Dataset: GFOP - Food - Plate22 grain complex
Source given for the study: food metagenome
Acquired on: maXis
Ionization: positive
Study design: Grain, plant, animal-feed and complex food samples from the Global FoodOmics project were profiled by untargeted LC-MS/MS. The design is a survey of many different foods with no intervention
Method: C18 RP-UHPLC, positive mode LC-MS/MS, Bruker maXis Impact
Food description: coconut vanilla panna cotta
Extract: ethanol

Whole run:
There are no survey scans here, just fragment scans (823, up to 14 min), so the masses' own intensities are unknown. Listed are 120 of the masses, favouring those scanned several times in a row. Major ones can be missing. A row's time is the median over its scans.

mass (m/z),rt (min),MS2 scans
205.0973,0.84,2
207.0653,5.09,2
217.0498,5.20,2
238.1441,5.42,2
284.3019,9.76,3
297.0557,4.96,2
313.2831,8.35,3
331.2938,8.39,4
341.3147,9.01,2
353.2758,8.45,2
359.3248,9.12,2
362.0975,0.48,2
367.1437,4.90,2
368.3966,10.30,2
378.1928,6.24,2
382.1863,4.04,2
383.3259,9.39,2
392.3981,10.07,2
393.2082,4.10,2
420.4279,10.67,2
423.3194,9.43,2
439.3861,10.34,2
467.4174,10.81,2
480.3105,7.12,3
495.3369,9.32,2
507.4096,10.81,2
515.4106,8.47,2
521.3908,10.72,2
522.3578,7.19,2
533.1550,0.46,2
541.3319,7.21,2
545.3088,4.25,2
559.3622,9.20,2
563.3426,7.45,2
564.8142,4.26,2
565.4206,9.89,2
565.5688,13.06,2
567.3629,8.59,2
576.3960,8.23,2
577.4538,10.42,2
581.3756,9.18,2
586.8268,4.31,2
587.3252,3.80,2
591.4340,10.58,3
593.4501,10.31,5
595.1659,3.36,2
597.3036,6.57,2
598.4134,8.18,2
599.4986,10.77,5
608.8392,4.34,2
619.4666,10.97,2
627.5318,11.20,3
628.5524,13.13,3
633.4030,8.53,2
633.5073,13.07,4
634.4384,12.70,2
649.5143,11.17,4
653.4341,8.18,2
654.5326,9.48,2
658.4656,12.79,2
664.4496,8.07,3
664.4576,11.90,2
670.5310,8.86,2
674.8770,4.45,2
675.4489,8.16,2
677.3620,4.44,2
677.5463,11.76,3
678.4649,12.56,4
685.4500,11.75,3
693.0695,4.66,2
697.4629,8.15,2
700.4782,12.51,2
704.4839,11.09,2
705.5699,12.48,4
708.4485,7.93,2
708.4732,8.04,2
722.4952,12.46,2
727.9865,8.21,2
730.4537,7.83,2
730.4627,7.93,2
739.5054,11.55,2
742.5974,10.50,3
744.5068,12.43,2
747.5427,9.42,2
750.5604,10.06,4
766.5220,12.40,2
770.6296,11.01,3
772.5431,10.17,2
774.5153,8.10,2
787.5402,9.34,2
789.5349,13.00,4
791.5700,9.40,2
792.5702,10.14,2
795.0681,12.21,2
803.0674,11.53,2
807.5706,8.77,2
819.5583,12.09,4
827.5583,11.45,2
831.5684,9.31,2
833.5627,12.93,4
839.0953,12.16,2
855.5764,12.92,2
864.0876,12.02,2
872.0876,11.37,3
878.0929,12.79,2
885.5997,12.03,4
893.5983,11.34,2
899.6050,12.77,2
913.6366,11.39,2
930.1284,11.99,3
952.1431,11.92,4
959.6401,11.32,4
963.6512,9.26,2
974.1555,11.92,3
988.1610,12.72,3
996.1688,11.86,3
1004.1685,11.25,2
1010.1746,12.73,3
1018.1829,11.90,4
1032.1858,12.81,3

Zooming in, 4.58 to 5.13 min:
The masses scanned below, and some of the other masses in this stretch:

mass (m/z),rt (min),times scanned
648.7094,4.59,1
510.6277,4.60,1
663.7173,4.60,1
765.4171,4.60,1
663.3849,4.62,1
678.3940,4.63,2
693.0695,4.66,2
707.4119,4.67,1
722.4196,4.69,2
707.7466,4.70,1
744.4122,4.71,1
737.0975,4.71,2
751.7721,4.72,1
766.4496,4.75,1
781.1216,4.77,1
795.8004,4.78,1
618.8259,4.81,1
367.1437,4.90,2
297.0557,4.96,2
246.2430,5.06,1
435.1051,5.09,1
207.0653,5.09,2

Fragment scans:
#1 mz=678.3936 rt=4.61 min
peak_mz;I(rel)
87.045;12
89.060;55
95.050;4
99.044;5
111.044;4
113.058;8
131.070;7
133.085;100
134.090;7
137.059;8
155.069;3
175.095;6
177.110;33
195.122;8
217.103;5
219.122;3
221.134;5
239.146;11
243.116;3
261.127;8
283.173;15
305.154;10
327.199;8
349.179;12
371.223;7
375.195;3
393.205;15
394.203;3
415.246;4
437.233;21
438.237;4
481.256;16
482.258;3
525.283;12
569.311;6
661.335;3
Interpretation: Small ions: 89.060 C4H9O2+, 87.045 C4H7O2+.

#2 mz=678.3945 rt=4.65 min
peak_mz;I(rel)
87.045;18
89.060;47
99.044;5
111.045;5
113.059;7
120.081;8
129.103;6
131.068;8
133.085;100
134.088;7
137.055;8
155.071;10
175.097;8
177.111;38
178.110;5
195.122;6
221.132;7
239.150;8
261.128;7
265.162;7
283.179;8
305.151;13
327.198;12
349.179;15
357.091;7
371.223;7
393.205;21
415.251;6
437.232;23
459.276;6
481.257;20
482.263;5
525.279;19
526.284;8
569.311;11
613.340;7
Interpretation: Small ions: 120.081 C8H10N+, 89.060 C4H9O2+, 87.045 C4H7O2+.

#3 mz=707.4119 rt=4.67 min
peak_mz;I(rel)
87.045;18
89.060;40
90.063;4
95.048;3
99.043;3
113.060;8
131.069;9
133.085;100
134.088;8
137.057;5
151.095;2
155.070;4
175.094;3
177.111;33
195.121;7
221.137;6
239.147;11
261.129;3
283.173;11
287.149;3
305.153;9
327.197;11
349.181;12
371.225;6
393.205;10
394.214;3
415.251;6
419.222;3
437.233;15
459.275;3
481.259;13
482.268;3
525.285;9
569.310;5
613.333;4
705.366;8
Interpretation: Small ions: 89.060 C4H9O2+, 87.045 C4H7O2+.

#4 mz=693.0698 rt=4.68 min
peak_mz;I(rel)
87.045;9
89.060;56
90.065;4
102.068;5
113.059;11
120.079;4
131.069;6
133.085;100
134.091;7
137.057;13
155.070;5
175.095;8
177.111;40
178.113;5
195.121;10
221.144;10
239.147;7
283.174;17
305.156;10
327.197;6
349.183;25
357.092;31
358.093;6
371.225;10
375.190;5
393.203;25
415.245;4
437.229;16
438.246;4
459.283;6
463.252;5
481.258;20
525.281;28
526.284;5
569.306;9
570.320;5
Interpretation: Small ions: 89.060 C4H9O2+, 87.045 C4H7O2+.

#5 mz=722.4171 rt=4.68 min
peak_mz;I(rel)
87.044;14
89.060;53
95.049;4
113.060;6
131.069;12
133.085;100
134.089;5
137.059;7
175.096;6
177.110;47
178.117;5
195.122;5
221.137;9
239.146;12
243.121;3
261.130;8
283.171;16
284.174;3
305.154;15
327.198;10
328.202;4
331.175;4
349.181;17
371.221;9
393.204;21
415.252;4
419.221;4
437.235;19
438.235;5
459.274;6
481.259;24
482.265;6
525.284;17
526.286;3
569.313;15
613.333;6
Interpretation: Small ions: 113.060 C6H9O2+, 89.060 C4H9O2+, 87.044 C4H7O2+.

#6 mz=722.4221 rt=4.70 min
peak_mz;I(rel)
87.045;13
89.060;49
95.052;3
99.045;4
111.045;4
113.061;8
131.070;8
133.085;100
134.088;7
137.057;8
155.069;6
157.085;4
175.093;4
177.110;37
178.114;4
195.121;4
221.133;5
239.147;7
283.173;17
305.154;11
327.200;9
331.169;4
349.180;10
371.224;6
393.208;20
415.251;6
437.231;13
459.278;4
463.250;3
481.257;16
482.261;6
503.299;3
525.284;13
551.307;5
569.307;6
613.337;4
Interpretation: Small ions: 113.061 C6H9O2+, 89.060 C4H9O2+, 87.045 C4H7O2+.

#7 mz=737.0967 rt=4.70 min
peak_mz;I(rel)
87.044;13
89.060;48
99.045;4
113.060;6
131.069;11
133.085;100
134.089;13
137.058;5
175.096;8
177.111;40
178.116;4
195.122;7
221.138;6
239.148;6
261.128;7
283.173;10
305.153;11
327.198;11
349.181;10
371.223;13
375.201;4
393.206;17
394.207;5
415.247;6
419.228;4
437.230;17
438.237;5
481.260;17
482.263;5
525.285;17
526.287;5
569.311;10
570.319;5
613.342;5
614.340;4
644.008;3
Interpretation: Small ions: 89.060 C4H9O2+, 87.044 C4H7O2+.

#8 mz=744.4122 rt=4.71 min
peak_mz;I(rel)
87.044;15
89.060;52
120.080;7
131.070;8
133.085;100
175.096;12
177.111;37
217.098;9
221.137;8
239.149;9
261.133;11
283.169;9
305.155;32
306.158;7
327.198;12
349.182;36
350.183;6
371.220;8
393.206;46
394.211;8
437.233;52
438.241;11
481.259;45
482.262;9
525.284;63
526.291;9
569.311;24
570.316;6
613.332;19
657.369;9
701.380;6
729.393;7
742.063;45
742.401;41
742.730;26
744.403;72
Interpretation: Small ions: 89.060 C4H9O2+, 87.044 C4H7O2+. Tentative formulas, best first: C44H58NO9+, score 0.16.

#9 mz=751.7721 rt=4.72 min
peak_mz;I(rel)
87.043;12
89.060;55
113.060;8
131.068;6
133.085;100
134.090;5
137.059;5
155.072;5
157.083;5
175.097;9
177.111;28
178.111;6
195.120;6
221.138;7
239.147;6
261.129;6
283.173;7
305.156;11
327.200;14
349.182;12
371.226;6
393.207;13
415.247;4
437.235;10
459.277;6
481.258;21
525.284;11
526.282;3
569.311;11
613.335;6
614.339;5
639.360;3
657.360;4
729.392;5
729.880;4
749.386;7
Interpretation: Small ions: 113.060 C6H9O2+, 89.060 C4H9O2+, 87.043 C4H7O2+.

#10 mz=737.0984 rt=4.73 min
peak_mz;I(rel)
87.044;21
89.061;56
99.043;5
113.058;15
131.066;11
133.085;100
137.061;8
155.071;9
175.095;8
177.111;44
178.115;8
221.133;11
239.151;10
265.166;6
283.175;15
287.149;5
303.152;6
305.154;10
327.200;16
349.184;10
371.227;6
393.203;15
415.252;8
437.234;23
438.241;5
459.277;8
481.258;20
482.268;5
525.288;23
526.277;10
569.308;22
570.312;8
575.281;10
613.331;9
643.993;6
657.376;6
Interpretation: Small ions: 155.071 C8H11O3+, 89.061 C4H9O2+, 87.044 C4H7O2+.

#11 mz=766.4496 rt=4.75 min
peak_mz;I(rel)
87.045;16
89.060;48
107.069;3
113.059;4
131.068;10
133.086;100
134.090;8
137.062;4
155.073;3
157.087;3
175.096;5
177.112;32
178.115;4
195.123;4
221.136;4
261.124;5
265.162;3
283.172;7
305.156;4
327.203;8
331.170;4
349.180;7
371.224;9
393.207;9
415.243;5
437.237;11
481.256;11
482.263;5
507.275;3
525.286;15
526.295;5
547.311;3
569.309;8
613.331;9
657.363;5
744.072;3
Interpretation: Small ions: 89.060 C4H9O2+, 87.045 C4H7O2+.

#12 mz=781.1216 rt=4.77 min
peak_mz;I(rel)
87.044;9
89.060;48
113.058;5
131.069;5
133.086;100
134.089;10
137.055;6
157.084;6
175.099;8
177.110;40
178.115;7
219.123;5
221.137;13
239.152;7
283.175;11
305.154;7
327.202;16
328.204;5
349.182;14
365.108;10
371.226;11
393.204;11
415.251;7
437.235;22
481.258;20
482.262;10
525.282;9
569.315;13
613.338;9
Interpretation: Small ions: 89.060 C4H9O2+, 87.044 C4H7O2+.

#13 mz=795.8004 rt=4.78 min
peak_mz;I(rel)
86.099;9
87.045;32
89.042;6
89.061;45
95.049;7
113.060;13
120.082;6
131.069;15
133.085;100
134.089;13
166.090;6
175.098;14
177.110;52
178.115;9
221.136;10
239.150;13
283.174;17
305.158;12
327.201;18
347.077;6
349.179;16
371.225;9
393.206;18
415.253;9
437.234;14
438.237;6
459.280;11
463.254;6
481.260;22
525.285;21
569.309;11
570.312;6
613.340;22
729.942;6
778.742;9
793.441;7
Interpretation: Small ions: 120.082 C8H10N+, 87.045 C4H7O2+.

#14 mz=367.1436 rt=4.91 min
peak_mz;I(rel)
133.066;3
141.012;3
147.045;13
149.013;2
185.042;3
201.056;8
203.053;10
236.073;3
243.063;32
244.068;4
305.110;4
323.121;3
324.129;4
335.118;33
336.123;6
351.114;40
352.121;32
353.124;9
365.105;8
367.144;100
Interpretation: C24H19N2O2+; most likely C24H18N2O2 as [M+H]+. No structure assigned. (p = 0.84).
Peak assignments:
133.066 C9H9O+
147.045 C9H7O2+
236.073 C15H10NO2+
305.110 C22H13N2+ (C2H6O2 lost)
323.121 C22H15N2O+ (C2H4O lost)
335.118 C23H15N2O+ (CH4O lost)
351.114 C23H15N2O2+ (CH4 lost)
352.121 C23H16N2O2+•
367.144 C24H19N2O2+ (precursor)

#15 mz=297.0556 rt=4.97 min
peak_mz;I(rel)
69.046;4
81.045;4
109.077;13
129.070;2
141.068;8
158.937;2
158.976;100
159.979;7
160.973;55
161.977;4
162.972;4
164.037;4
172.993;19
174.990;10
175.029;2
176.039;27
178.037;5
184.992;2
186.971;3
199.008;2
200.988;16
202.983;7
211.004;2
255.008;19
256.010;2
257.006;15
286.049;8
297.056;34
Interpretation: [M+H]+ of C14H14Cl2N2O: imazalil, C=CCOC(Cn1ccnc1)c1ccc(Cl)cc1Cl. (p = 1.00). Class: Benzene and substituted derivatives.
Chance of each structure for C14H14Cl2N2O [M+H]+:
imazalil, C=CCOC(Cn1ccnc1)c1ccc(Cl)cc1Cl, p=1.00
other, p=0.00
Peak assignments:
109.077 C6H9N2+
158.976 C7H5Cl2+
172.993 C8H7Cl2+
176.039 C11H9Cl+•
200.988 C9H7Cl2O+ (C5H8N2 lost)
255.008 C11H9Cl2N2O+ (C3H6 lost)
297.056 C14H15Cl2N2O+ (precursor)

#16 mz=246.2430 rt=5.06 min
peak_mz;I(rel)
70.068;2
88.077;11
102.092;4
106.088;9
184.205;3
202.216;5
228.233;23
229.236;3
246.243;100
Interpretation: Ion formula C14H32NO2+; adduct and structure open. This scan alone may not settle the call. (p = 0.98).
Peak assignments:
202.216 C12H28NO+ (C2H4O lost)
228.233 C14H30NO+ (H2O lost)
246.243 C14H32NO2+ (precursor)

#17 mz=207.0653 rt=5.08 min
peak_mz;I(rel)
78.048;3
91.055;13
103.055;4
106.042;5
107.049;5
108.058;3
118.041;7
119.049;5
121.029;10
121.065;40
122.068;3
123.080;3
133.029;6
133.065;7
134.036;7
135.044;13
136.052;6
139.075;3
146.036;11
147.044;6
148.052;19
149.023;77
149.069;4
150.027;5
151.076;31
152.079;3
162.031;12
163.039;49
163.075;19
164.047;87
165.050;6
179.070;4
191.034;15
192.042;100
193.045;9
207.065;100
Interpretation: Citropten, C11H10O4, [M+H]+, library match (level 2). SMILES c1c(OC)cc(OC)c2ccc(=O)oc12. Class: Coumarins and derivatives.
Peak assignments:
103.055 C8H7+
107.049 C7H7O+
119.049 C8H7O+ (C3H4O3 lost)
121.029 C7H5O2+ (C4H6O2 lost)
121.065 C8H9O+ (C3H2O3 lost)
123.080 C8H11O+ (C3O3 lost)
133.029 C8H5O2+ (C3H6O2 lost)
133.065 C9H9O+ (C2H2O3 lost)
135.044 C8H7O2+ (C3H4O2 lost)
146.036 C9H6O2+•
147.044 C9H7O2+ (C2H4O2 lost)
148.052 C9H8O2+•
149.023 C8H5O3+ (C3H6O lost)
151.076 C9H11O2+ (C2O2 lost)
162.031 C9H6O3+•
163.039 C9H7O3+ (C2H4O lost)
163.075 C10H11O2+ (CO2 lost)
164.047 C9H8O3+•
179.070 C10H11O3+ (CO lost)
191.034 C10H7O4+ (CH4 lost)
192.042 C10H8O4+•
207.065 C11H11O4+ (precursor)

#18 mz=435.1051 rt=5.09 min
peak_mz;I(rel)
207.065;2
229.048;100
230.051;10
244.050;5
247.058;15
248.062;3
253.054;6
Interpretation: Appears at about the same time as scan 17, and the two masses fit one molecule, C11H10O4, as [M+H]+ there and [2M+Na]+ here. That would make the ion C22H20NaO8+.
Peak assignments:
229.048 C11H10NaO4+
247.058 C11H12NaO5+

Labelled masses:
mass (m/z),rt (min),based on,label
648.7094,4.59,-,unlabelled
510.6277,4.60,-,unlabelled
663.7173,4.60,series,"likely a PEG-type polymer or detergent, one of a series with steps of C2H4O"
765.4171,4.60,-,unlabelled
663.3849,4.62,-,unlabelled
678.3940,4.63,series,"likely a PEG-type polymer or detergent, one of a series with steps of C2H4O"
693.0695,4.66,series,"likely a PEG-type polymer or detergent, one of a series with steps of C2H4O"
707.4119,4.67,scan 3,unlabelled
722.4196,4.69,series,"likely a PEG-type polymer or detergent, one of a series with steps of C2H4O"
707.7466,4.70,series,"likely a PEG-type polymer or detergent, one of a series with steps of C2H4O"
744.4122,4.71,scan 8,unlabelled
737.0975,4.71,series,"likely a PEG-type polymer or detergent, one of a series with steps of C2H4O"
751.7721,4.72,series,"likely a PEG-type polymer or detergent, one of a series with steps of C2H4O"
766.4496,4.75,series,"likely a PEG-type polymer or detergent, one of a series with steps of C2H4O"
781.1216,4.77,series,"likely a PEG-type polymer or detergent, one of a series with steps of C2H4O"
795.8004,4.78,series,"likely a PEG-type polymer or detergent, one of a series with steps of C2H4O"
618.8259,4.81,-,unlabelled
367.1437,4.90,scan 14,probably C24H18N2O2 [M+H]+
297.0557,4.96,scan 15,"imazalil, C14H14Cl2N2O [M+H]+"
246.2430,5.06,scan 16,probably C14H32NO2+
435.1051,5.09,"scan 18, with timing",probably [2M+Na]+ of the molecule that gives 207.0653 (putatively Citropten)
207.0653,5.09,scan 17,"putatively Citropten, C11H10O4 [M+H]+"

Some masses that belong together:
- At 5.09 min, 2 masses probably come from one molecule, putatively Citropten (C11H10O4): 207.0653 [M+H]+ and 435.1051 [2M+Na]+.